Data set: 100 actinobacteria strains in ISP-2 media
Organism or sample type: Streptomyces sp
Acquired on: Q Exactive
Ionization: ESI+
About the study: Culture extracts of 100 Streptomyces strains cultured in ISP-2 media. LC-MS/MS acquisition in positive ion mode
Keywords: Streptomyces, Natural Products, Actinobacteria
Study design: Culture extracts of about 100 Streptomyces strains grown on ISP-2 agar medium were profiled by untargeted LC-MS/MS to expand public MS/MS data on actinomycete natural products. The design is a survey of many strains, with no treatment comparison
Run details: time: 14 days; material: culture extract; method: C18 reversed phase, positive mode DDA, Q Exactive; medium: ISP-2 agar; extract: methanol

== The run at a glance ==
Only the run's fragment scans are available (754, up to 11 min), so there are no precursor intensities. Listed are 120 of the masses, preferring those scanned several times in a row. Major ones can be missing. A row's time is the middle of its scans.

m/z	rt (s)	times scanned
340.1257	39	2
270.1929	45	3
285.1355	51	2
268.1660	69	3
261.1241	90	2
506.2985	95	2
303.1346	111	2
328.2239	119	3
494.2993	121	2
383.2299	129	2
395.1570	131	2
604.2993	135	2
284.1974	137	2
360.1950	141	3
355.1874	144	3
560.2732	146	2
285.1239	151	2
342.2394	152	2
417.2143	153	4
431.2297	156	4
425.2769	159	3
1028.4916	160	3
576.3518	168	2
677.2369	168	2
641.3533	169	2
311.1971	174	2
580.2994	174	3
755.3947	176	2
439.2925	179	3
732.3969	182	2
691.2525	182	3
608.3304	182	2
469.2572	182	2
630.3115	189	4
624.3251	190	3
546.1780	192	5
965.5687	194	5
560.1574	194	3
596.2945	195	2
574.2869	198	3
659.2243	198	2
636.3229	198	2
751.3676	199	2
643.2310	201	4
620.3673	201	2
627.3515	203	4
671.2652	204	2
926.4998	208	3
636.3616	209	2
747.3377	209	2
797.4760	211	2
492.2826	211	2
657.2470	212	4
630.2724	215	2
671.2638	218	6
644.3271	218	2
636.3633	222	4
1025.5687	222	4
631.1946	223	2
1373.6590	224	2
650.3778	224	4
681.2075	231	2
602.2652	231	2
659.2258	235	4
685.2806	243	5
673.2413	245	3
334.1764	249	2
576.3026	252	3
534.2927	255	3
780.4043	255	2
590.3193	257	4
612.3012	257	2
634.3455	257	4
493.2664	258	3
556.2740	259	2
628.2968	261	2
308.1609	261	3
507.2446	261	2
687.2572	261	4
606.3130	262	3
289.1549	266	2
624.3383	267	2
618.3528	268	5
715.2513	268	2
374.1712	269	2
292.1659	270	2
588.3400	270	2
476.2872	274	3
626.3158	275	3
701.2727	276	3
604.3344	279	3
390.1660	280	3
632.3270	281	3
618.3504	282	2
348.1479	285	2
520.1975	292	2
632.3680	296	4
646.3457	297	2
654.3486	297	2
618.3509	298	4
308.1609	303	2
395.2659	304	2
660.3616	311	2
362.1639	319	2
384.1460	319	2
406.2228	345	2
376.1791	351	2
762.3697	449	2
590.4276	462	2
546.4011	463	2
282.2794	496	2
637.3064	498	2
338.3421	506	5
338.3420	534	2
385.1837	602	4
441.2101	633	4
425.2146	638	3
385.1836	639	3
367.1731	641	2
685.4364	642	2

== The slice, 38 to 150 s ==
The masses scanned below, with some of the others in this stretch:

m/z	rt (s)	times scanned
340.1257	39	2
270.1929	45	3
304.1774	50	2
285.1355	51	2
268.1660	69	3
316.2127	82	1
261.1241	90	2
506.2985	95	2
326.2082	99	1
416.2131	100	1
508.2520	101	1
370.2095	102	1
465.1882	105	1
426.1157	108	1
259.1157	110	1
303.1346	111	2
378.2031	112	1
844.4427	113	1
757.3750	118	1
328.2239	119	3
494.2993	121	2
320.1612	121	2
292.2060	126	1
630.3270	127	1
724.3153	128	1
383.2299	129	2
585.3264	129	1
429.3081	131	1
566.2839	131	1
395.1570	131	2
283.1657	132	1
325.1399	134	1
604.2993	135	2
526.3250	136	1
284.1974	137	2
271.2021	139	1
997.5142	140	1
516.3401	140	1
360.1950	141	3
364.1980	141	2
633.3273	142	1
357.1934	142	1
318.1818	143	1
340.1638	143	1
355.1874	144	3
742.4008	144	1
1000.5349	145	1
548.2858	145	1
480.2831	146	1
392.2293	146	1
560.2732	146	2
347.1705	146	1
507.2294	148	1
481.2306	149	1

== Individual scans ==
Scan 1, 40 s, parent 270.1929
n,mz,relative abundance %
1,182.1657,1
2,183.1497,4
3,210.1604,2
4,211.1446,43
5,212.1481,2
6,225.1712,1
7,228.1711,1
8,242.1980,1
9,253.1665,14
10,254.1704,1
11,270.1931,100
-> Likely formula C12H23N5O2 ([M+H]+, ion C12H24N5O2+). (p = 0.99). Class: Carboxylic acids and derivatives.
Peaks: m/z 183.1497 C10H19N2O+ (C2H5N3O lost) | m/z 211.1446 C11H19N2O2+ (CH5N3 lost) | m/z 253.1665 C12H21N4O2+ (NH3 lost) | m/z 270.1931 C12H24N5O2+ (precursor)
Ranked candidates for C12H23N5O2 [M+H]+: cyclo(L-Leu-Arg), CC(C)CC1NC(=O)C(CCCNC(=N)N)NC1=O: 0.42 | CCC(C)C1NC(=O)C(CCCNC(=N)N)NC1=O (in silico): 0.04 | other: 0.54

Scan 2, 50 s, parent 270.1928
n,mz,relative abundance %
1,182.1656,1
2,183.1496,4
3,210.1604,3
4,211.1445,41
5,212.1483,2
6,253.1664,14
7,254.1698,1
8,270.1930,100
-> Likely formula C12H23N5O2 ([M+H]+, ion C12H24N5O2+). (p = 0.99). Class: Carboxylic acids and derivatives.
Peaks: m/z 183.1496 C10H19N2O+ (C2H5N3O lost) | m/z 210.1604 C11H20N3O+ (CH4N2O lost) | m/z 211.1445 C11H19N2O2+ (CH5N3 lost) | m/z 253.1664 C12H21N4O2+ (NH3 lost) | m/z 270.1930 C12H24N5O2+ (precursor)
Ranked candidates for C12H23N5O2 [M+H]+: cyclo(L-Leu-Arg), CC(C)CC1NC(=O)C(CCCNC(=N)N)NC1=O: 0.42 | CCC(C)C1NC(=O)C(CCCNC(=N)N)NC1=O (in silico): 0.04 | other: 0.54

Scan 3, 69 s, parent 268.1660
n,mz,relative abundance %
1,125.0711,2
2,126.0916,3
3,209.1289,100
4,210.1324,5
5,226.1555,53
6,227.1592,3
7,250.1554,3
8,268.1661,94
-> Likely formula C13H21N3O3 ([M+H]+, ion C13H22N3O3+). (p = 0.95).
Peaks: m/z 209.1289 C11H17N2O2+ (C2H5NO lost) | m/z 226.1555 C11H20N3O2+ (C2H2O lost) | m/z 268.1661 C13H22N3O3+ (precursor)
Ranked candidates for C13H21N3O3 [M+H]+: CC(=O)NCCCCC1NC(=O)C2CCCN2C1=O (in silico): 0.21 | other: 0.79

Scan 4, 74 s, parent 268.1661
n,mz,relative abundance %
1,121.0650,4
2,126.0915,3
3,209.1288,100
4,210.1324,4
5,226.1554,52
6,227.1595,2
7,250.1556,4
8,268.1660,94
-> Likely formula C13H21N3O3 ([M+H]+, ion C13H22N3O3+). (p = 0.94). Class: Carboxylic acids and derivatives.
Peaks: m/z 121.0650 C8H9O+ | m/z 209.1288 C11H17N2O2+ (C2H5NO lost) | m/z 226.1554 C11H20N3O2+ (C2H2O lost) | m/z 268.1660 C13H22N3O3+ (precursor)
Ranked candidates for C13H21N3O3 [M+H]+: CC(=O)NCCCCC1NC(=O)C2CCCN2C1=O (in silico): 0.21 | other: 0.79

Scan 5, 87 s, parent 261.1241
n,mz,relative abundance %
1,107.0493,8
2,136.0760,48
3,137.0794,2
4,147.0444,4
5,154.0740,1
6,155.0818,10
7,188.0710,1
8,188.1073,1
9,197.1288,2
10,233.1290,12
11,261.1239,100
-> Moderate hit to cyclo(tyrosyl-prolyl), O=C1C(Cc2ccc(O)cc2)N=C(O)C2CCCN12; C14H16N2O3 as [M+H]+. The formula is firmer than the structure. Belongs to Organic acids and derivatives / Carboxylic acids and derivatives.
Peaks: m/z 107.0493 C7H7O+ | m/z 136.0760 C8H10NO+ | m/z 147.0444 C9H7O2+ | m/z 155.0818 C7H11N2O2+ | m/z 188.1073 C12H14NO+ (C2H3NO2 lost) | m/z 233.1290 C13H17N2O2+ (CO lost) | m/z 261.1239 C14H17N2O3+ (precursor)

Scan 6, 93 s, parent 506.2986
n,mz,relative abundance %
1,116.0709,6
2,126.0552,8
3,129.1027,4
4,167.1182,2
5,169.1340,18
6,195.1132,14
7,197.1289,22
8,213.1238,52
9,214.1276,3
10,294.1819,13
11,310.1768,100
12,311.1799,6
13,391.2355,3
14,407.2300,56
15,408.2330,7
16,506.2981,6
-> Likely formula C25H39N5O6 ([M+H]+, ion C25H40N5O6+). (p = 0.99). Class: Polypeptides.
Peaks: m/z 116.0709 C5H10NO2+ | m/z 126.0552 C6H8NO2+ | m/z 169.1340 C9H17N2O+ | m/z 195.1132 C10H15N2O2+ | m/z 197.1289 C10H17N2O2+ | m/z 213.1238 C10H17N2O3+ | m/z 294.1819 C15H24N3O3+ | m/z 310.1768 C15H24N3O4+ | m/z 407.2300 C20H31N4O5+ (C5H9NO lost) | m/z 506.2981 C25H40N5O6+ (precursor)
Ranked candidates for C25H39N5O6 [M+H]+: CC(C)C(N)C(=O)N1CCCC1C(=O)N1CCCC1C(=O)N1CCCC1C(=O)N1CCCC1C(=O)O (in silico): 0.20 | other: 0.80

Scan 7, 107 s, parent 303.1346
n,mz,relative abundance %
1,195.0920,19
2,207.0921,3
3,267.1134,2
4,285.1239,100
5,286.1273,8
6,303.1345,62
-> The ion is C16H19N2O4+. (p = 0.99).
Peaks: m/z 195.0920 C13H11N2+ | m/z 285.1239 C16H17N2O3+ (H2O lost) | m/z 303.1345 C16H19N2O4+ (precursor)
Ranked candidates for C16H18N2O4 [M+H]+: Aspergillspin B, OCC(O)C(O)CC(O)c1nccc2c1[nH]c1ccccc12: 0.39 | other: 0.61

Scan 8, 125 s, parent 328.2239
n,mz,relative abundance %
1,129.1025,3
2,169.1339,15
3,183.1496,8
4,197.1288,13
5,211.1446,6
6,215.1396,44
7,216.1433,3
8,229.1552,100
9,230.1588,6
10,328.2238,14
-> Likely formula C16H29N3O4 ([M+H]+, ion C16H30N3O4+). (p = 0.99). Class: Carboxylic acids and derivatives.
Peaks: m/z 169.1339 C9H17N2O+ | m/z 183.1496 C10H19N2O+ | m/z 197.1288 C10H17N2O2+ | m/z 211.1446 C11H19N2O2+ | m/z 215.1396 C10H19N2O3+ | m/z 229.1552 C11H21N2O3+ (C5H9NO lost) | m/z 328.2238 C16H30N3O4+ (precursor)
Ranked candidates for C16H29N3O4 [M+H]+: Diprotin B, CC(C)CC(NC(=O)C1CCCN1C(=O)C(N)C(C)C)C(=O)O: 0.50 | CCC(C)C(NC(=O)C1CCCN1C(=O)C(N)C(C)C)C(=O)O: 0.31 | other: 0.19

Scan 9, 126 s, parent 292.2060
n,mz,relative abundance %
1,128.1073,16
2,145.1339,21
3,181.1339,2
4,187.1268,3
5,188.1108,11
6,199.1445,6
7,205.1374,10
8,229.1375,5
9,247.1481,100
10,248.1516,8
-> Losses from the precursor: C2H7N to 247.1481. Small ions: 145.1339 C7H17N2O+, 128.1073 C7H14NO+. Formula candidates: C21H26N+ 0.16. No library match.

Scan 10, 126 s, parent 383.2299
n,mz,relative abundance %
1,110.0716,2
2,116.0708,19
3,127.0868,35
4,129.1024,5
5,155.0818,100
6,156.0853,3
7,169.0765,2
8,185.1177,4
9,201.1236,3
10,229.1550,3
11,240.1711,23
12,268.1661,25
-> Likely formula C18H30N4O5 ([M+H]+, ion C18H31N4O5+). (p = 0.99). Class: Polypeptides.
Peaks: m/z 116.0708 C5H10NO2+ | m/z 127.0868 C6H11N2O+ | m/z 129.1024 C6H13N2O+ | m/z 155.0818 C7H11N2O2+ | m/z 240.1711 C12H22N3O2+ | m/z 268.1661 C13H22N3O3+
Ranked candidates for C18H30N4O5 [M+H]+: CCC(C)C(NC(=O)C1CCCN1C(=O)CN)C(=O)N1CCCC1C(=O)O: 0.16 | CC(C)CC(NC(=O)C1CCCN1C(=O)CN)C(=O)N1CCCC1C(=O)O (in silico): 0.04 | other: 0.80

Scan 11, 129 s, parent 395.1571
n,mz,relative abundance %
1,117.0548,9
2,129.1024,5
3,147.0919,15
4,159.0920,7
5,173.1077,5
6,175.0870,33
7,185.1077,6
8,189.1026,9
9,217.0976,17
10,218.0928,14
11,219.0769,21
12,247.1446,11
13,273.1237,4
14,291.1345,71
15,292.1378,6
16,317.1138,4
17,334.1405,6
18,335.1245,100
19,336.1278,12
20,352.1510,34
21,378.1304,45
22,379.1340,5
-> Likely formula C17H22N4O7 ([M+H]+, ion C17H23N4O7+). (p = 0.93).
Peaks: m/z 117.0548 C5H9O3+ | m/z 129.1024 C6H13N2O+ | m/z 147.0919 C9H11N2+ | m/z 159.0920 C10H11N2+ | m/z 173.1077 C11H13N2+ | m/z 175.0870 C10H11N2O+ | m/z 185.1077 C12H13N2+ | m/z 189.1026 C11H13N2O+ | m/z 217.0976 C12H13N2O2+ | m/z 218.0928 C11H12N3O2+ | m/z 219.0769 C11H11N2O3+ | m/z 247.1446 C14H19N2O2+ | m/z 273.1237 C15H17N2O3+ | m/z 291.1345 C15H19N2O4+ | m/z 317.1138 C16H17N2O5+ (CH6N2O2 lost) | m/z 334.1405 C16H20N3O5+ (CH3NO2 lost) | m/z 335.1245 C16H19N2O6+ (CH4N2O lost) | m/z 352.1510 C16H22N3O6+ (HNCO lost) | m/z 378.1304 C17H20N3O7+ (NH3 lost)
Ranked candidates for C17H22N4O7 [M+H]+: Cc1cc2nc(C(=O)NC(N)=O)c(=O)n(CC(O)C(O)C(O)CO)c2cc1C (in silico): 0.11 | other: 0.89

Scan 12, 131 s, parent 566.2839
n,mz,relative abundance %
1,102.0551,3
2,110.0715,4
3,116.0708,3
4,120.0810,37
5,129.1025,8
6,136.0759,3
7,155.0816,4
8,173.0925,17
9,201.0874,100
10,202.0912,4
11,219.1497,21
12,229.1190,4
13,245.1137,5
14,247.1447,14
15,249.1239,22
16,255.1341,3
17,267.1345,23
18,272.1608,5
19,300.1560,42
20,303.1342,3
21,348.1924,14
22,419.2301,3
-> Small ions: 129.1025 C6H13N2O+, 120.0810 C8H10N+. Formula: undetermined. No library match.

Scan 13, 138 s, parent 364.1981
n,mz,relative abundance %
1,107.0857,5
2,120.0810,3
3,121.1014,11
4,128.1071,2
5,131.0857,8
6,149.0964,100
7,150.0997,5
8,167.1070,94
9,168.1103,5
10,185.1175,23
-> Likely formula C16H26O8 ([M+NH4]+, ion C16H30NO8+). (p = 0.96).
Peaks: m/z 107.0857 C8H11+ | m/z 121.1014 C9H13+ | m/z 131.0857 C10H11+ | m/z 149.0964 C10H13O+ | m/z 167.1070 C10H15O2+ | m/z 185.1175 C10H17O3+

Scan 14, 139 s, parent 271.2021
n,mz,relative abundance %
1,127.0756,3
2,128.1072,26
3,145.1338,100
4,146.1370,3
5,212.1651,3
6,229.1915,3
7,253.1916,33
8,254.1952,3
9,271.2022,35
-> Likely formula C14H26N2O3 ([M+H]+, ion C14H27N2O3+). (p = 0.99).
Peaks: m/z 128.1072 C7H14NO+ | m/z 145.1338 C7H17N2O+ | m/z 253.1916 C14H25N2O2+ (H2O lost) | m/z 271.2022 C14H27N2O3+ (precursor)
Ranked candidates for C14H26N2O3 [M+H]+: CC(=O)CCCCC(=O)NCCCCCNC(C)=O (in silico): 0.19 | CC(=O)NCCCCCNC(=O)CCC(=O)C(C)C (in silico): 0.04 | other: 0.77

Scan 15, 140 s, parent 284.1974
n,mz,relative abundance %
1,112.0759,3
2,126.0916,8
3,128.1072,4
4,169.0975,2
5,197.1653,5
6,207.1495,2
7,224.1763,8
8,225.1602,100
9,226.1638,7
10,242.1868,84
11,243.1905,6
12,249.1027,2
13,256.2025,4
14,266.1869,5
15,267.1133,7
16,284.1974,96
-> Likely formula C14H25N3O3 ([M+H]+, ion C14H26N3O3+). (p = 0.72).
Peaks: m/z 126.0916 C7H12NO+ | m/z 128.1072 C7H14NO+ | m/z 197.1653 C11H21N2O+ (C3H5NO2 lost) | m/z 224.1763 C12H22N3O+ (C2H4O2 lost) | m/z 225.1602 C12H21N2O2+ (C2H5NO lost) | m/z 242.1868 C12H24N3O2+ (C2H2O lost) | m/z 266.1869 C14H24N3O2+ (H2O lost) | m/z 284.1974 C14H26N3O3+ (precursor)
Ranked candidates for C14H25N3O3 [M+H]+: CC(=O)NCCCCC1NC(=O)C(CC(C)C)NC1=O (in silico): 0.13 | other: 0.87

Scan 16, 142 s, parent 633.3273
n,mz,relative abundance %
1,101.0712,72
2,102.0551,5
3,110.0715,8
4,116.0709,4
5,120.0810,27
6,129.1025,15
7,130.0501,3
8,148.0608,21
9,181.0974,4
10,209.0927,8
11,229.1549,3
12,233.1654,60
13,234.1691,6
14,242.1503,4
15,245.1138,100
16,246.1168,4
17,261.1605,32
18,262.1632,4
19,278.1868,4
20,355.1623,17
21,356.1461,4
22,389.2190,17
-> Likely formula C30H44N6O9 ([M+H]+, ion C30H45N6O9+). (p = 0.97). Class: Polypeptides.
Peaks: m/z 101.0712 C4H9N2O+ | m/z 102.0551 C4H8NO2+ | m/z 110.0715 C5H8N3+ | m/z 120.0810 C8H10N+ | m/z 129.1025 C6H13N2O+ | m/z 181.0974 C9H13N2O2+ | m/z 209.0927 C10H13N2O3+ | m/z 233.1654 C14H21N2O+ | m/z 261.1605 C15H21N2O2+ | m/z 278.1868 C15H24N3O2+ | m/z 355.1623 C15H23N4O6+
Ranked candidates for C30H44N6O9 [M+H]+: CC(C)CC(NC(=O)C(N)Cc1ccccc1)C(=O)NC(CCC(N)=O)C(=O)N1CCCC1C(=O)NC(CCC(=O)O)C(=O)O (in silico): 0.10 | CCC(C)C(NC(=O)C(N)Cc1ccccc1)C(=O)NC(CCC(N)=O)C(=O)N1CCCC1C(=O)NC(CCC(=O)O)C(=O)O (in silico): 0.03 | other: 0.87

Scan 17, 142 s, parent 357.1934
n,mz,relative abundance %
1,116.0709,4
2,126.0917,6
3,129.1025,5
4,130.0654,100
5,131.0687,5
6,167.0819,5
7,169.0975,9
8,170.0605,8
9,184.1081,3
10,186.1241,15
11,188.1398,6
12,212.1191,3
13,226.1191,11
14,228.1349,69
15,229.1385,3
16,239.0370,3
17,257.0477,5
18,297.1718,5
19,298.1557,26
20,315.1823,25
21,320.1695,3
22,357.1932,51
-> Likely formula C19H24N4O3 ([M+H]+, ion C19H25N4O3+). (p = 0.93).
Peaks: m/z 126.0917 C7H12NO+ | m/z 129.1025 C6H13N2O+ | m/z 130.0654 C9H8N+ | m/z 167.0819 C8H11N2O2+ | m/z 169.0975 C8H13N2O2+ | m/z 170.0605 C11H8NO+ | m/z 186.1241 C8H16N3O2+ | m/z 188.1398 C8H18N3O2+ | m/z 226.1191 C10H16N3O3+ | m/z 228.1349 C10H18N3O3+ | m/z 297.1718 C17H21N4O+ (C2H4O2 lost) | m/z 298.1557 C17H20N3O2+ (C2H5NO lost) | m/z 315.1823 C17H23N4O2+ (C2H2O lost) | m/z 357.1932 C19H25N4O3+ (precursor)
Ranked candidates for C19H24N4O3 [M+H]+: CC(=O)NCCCCC1NC(=O)C(Cc2c[nH]c3ccccc23)NC1=O (in silico): 0.16 | other: 0.84

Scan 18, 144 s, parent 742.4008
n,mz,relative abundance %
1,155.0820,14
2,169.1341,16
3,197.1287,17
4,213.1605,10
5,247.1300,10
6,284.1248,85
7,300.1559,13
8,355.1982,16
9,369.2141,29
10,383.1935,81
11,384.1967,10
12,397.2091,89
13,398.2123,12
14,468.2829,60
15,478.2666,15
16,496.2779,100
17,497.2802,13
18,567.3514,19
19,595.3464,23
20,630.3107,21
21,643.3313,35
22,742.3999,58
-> Tentatively CCC(C)C(NC(=O)C(CCC(=O)O)NC(=O)CNC(=O)C1CCCN1C(=O)C(N)C(C)C)C(=O)NC(C(=O)NC(CCC(=O)O)C(=O)O)C(C)C or a related isomer (C33H55N7O12, [M+H]+). (p = 0.61).
Peaks: m/z 155.0820 C7H11N2O2+ | m/z 169.1341 C9H17N2O+ | m/z 197.1287 C10H17N2O2+ | m/z 213.1605 C11H21N2O2+ | m/z 369.2141 C17H29N4O5+ | m/z 383.1935 C17H27N4O6+ | m/z 643.3313 C28H47N6O11+ (C5H9NO lost) | m/z 742.3999 C33H56N7O12+ (precursor)

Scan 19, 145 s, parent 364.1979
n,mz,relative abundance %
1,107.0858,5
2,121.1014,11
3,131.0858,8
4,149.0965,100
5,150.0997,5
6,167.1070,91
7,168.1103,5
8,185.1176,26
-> Likely formula C16H26O8 ([M+NH4]+, ion C16H30NO8+). (p = 0.97).
Peaks: m/z 107.0858 C8H11+ | m/z 121.1014 C9H13+ | m/z 131.0858 C10H11+ | m/z 149.0965 C10H13O+ | m/z 167.1070 C10H15O2+ | m/z 185.1176 C10H17O3+

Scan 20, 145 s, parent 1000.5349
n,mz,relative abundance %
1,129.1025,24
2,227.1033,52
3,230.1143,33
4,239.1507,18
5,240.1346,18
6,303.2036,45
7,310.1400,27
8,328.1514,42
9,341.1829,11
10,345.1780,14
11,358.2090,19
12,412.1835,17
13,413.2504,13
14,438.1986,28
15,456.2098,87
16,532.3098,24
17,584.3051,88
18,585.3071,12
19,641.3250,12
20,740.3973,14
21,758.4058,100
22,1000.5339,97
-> Small ions: 129.1025 C6H13N2O+. Formula: undetermined. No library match.

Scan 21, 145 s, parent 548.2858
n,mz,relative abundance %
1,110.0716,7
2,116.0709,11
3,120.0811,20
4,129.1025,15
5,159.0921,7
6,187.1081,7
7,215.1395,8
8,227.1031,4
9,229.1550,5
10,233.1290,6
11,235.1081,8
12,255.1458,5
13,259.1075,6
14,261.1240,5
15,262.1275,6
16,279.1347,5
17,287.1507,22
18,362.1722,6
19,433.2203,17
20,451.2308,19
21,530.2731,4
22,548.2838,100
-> Small ions: 159.0921 C10H11N2+, 129.1025 C6H13N2O+, 120.0811 C8H10N+, 116.0709 C5H10NO2+. Formula: undetermined. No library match.

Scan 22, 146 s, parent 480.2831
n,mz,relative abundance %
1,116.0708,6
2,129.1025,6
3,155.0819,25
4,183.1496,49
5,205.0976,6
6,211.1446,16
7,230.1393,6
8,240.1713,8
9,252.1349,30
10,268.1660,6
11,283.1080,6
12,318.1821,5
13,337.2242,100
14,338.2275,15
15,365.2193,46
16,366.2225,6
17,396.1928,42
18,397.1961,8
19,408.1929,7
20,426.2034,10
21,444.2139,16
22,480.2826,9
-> Tentatively CCC(C)C(NC(=O)C1CCCN1C(=O)CNC(=O)C1CCCN1)C(=O)N1CCCC1C(=O)O or a related isomer (C23H37N5O6, [M+H]+). (p = 0.52). Class: Polypeptides.
Peaks: m/z 116.0708 C5H10NO2+ | m/z 129.1025 C6H13N2O+ | m/z 155.0819 C7H11N2O2+ | m/z 183.1496 C10H19N2O+ | m/z 205.0976 C11H13N2O2+ | m/z 211.1446 C11H19N2O2+ | m/z 240.1713 C12H22N3O2+ | m/z 252.1349 C12H18N3O3+ | m/z 268.1660 C13H22N3O3+ | m/z 318.1821 C17H24N3O3+ | m/z 337.2242 C17H29N4O3+ | m/z 365.2193 C18H29N4O4+ | m/z 480.2826 C23H38N5O6+ (precursor)
Ranked candidates for C23H37N5O6 [M+H]+: CCC(C)C(NC(=O)C1CCCN1C(=O)CNC(=O)C1CCCN1)C(=O)N1CCCC1C(=O)O: 0.41 | CC(C)CC(NC(=O)C1CCCN1C(=O)CNC(=O)C1CCCN1)C(=O)N1CCCC1C(=O)O (in silico): 0.04 | other: 0.55

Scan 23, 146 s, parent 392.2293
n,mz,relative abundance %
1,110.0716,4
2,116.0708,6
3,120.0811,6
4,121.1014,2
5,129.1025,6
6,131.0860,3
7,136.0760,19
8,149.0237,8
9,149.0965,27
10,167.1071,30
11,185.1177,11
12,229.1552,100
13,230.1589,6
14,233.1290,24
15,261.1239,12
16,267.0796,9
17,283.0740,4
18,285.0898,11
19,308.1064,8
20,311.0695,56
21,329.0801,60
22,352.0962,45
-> Small ions: 149.0965 C10H13O+, 136.0760 C8H10NO+, 129.1025 C6H13N2O+, 120.0811 C8H10N+, 116.0708 C5H10NO2+. Formula: undetermined. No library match.

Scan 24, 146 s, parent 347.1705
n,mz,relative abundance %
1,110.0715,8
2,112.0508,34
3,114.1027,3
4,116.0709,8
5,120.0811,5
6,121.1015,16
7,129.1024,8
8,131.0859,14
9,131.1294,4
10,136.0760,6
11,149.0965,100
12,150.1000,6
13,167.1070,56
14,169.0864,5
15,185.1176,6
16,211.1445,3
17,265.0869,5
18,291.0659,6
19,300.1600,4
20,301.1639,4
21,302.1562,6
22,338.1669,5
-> Likely formula C16H26O8 ([M+H]+, ion C16H27O8+). (p = 0.79).
Peaks: m/z 121.1015 C9H13+ | m/z 131.0859 C10H11+ | m/z 149.0965 C10H13O+ | m/z 167.1070 C10H15O2+ | m/z 169.0864 C9H13O3+ | m/z 185.1176 C10H17O3+
Ranked candidates for C16H26O8 [M+H]+: nepetaside, CC1COC(=O)C2C(C)C(OC3OC(CO)C(O)C(O)C3O)CC12: 0.14 | Picrocrocinic acid, CC1=C(C(=O)O)C(C)(C)CC(OC2OC(CO)C(O)C(O)C2O)C1: 0.06 | CC1=CCC(C(C)(O)COC2OC(CO)C(O)C(O)C2O)CC1=O: 0.04 | other: 0.76

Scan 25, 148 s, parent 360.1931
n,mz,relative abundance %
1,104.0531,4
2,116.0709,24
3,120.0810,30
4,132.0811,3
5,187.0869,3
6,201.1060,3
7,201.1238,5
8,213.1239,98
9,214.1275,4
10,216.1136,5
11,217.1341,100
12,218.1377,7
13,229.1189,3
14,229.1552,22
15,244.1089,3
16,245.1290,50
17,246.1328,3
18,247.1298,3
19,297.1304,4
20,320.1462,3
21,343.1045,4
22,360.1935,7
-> Likely Phe-Pro-Pro, NC(Cc1ccccc1)C(=O)N1CCCC1C(=O)N1CCCC1C(=O)O or a close isomer (C19H25N3O4, [M+H]+). (p = 0.74). Class: Polypeptides.
Peaks: m/z 116.0709 C5H10NO2+ | m/z 120.0810 C8H10N+ | m/z 201.1238 C9H17N2O3+ | m/z 213.1239 C10H17N2O3+ | m/z 216.1136 C12H14N3O+ | m/z 217.1341 C13H17N2O+ | m/z 229.1552 C11H21N2O3+ | m/z 245.1290 C14H17N2O2+ | m/z 360.1935 C19H26N3O4+ (precursor)

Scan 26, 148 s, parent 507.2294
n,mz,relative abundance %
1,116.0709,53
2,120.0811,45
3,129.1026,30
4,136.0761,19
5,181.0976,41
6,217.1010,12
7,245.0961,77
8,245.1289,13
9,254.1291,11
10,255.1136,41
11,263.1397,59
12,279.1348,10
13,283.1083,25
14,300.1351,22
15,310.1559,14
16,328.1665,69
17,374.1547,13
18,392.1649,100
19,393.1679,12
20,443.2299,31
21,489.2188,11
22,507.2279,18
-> Likely formula C24H34N4O6S ([M+H]+, ion C24H35N4O6S+). (p = 0.93).
Peaks: m/z 116.0709 C5H10NO2+ | m/z 120.0811 C8H10N+ | m/z 129.1026 C6H13N2O+ | m/z 136.0761 C8H10NO+ | m/z 181.0976 C9H13N2O2+ | m/z 245.1289 C14H17N2O2+ | m/z 254.1291 C15H16N3O+ | m/z 263.1397 C14H19N2O3+ | m/z 279.1348 C14H19N2O4+ | m/z 300.1351 C16H18N3O3+ | m/z 310.1559 C18H20N3O2+ | m/z 328.1665 C18H22N3O3+ | m/z 392.1649 C19H26N3O4S+ | m/z 489.2188 C24H33N4O5S+ (H2O lost) | m/z 507.2279 C24H35N4O6S+ (precursor)
Ranked candidates for C24H34N4O6S [M+H]+: CS(=O)CCC(N)C(=O)N1CCCC1C(=O)NC(Cc1ccccc1)C(=O)N1CCCC1C(=O)O (in silico): 0.11 | other: 0.89

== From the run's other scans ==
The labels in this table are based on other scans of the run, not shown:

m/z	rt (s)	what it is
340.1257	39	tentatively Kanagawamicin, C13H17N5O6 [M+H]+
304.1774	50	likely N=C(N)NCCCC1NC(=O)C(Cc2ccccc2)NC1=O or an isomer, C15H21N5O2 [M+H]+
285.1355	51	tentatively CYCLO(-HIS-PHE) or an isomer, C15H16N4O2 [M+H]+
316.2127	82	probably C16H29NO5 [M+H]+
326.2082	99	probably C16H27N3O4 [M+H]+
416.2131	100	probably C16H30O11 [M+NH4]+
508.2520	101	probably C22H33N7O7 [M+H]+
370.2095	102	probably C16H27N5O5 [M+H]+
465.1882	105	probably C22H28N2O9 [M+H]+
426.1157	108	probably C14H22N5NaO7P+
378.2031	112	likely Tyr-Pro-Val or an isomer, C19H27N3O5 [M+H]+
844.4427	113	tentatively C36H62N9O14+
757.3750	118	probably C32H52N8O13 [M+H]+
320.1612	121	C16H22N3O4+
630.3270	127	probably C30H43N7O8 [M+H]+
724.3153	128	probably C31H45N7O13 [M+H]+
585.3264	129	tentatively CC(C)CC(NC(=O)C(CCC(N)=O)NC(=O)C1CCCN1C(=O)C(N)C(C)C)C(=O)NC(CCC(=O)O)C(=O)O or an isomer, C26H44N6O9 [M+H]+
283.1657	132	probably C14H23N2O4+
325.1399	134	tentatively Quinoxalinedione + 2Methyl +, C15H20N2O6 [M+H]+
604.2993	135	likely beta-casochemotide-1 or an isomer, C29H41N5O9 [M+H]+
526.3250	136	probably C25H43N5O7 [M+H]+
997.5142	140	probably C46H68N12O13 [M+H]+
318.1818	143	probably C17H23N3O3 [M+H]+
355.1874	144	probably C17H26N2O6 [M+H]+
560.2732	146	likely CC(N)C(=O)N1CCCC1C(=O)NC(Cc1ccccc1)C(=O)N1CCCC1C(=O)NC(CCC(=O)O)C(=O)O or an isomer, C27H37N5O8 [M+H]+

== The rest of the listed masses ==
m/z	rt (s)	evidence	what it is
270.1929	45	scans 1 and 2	probably C12H23N5O2 [M+H]+
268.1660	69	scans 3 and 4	probably C13H21N3O3 [M+H]+
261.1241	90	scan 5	tentatively cyclo(tyrosyl-prolyl) or an isomer, C14H16N2O3 [M+H]+
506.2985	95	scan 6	probably C25H39N5O6 [M+H]+
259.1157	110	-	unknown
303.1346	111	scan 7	C16H19N2O4+
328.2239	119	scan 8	probably C16H29N3O4 [M+H]+
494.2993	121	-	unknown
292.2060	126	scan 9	unknown
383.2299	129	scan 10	probably C18H30N4O5 [M+H]+
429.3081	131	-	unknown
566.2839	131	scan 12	unknown
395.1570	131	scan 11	probably C17H22N4O7 [M+H]+
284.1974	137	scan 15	probably C14H25N3O3 [M+H]+
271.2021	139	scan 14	probably C14H26N2O3 [M+H]+
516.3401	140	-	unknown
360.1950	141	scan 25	likely Phe-Pro-Pro or an isomer, C19H25N3O4 [M+H]+
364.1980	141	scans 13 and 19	probably C16H26O8 [M+NH4]+
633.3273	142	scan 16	probably C30H44N6O9 [M+H]+
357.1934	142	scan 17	probably C19H24N4O3 [M+H]+
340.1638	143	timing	probably [M+Na]+ of the molecule that gives 318.1818 (C17H23N3O3)
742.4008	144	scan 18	tentatively CCC(C)C(NC(=O)C(CCC(=O)O)NC(=O)CNC(=O)C1CCCN1C(=O)C(N)C(C)C)C(=O)NC(C(=O)NC(CCC(=O)O)C(=O)O)C(C)C or an isomer, C33H55N7O12 [M+H]+
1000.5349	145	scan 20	unknown
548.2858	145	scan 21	unknown
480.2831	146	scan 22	tentatively CCC(C)C(NC(=O)C1CCCN1C(=O)CNC(=O)C1CCCN1)C(=O)N1CCCC1C(=O)O or an isomer, C23H37N5O6 [M+H]+
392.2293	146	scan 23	unknown
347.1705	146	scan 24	probably C16H26O8 [M+H]+
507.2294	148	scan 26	probably C24H34N4O6S [M+H]+
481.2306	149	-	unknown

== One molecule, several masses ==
- At 143 s, 2 masses probably come from one molecule, C17H23N3O3: 318.1818 [M+H]+ and 340.1638 [M+Na]+.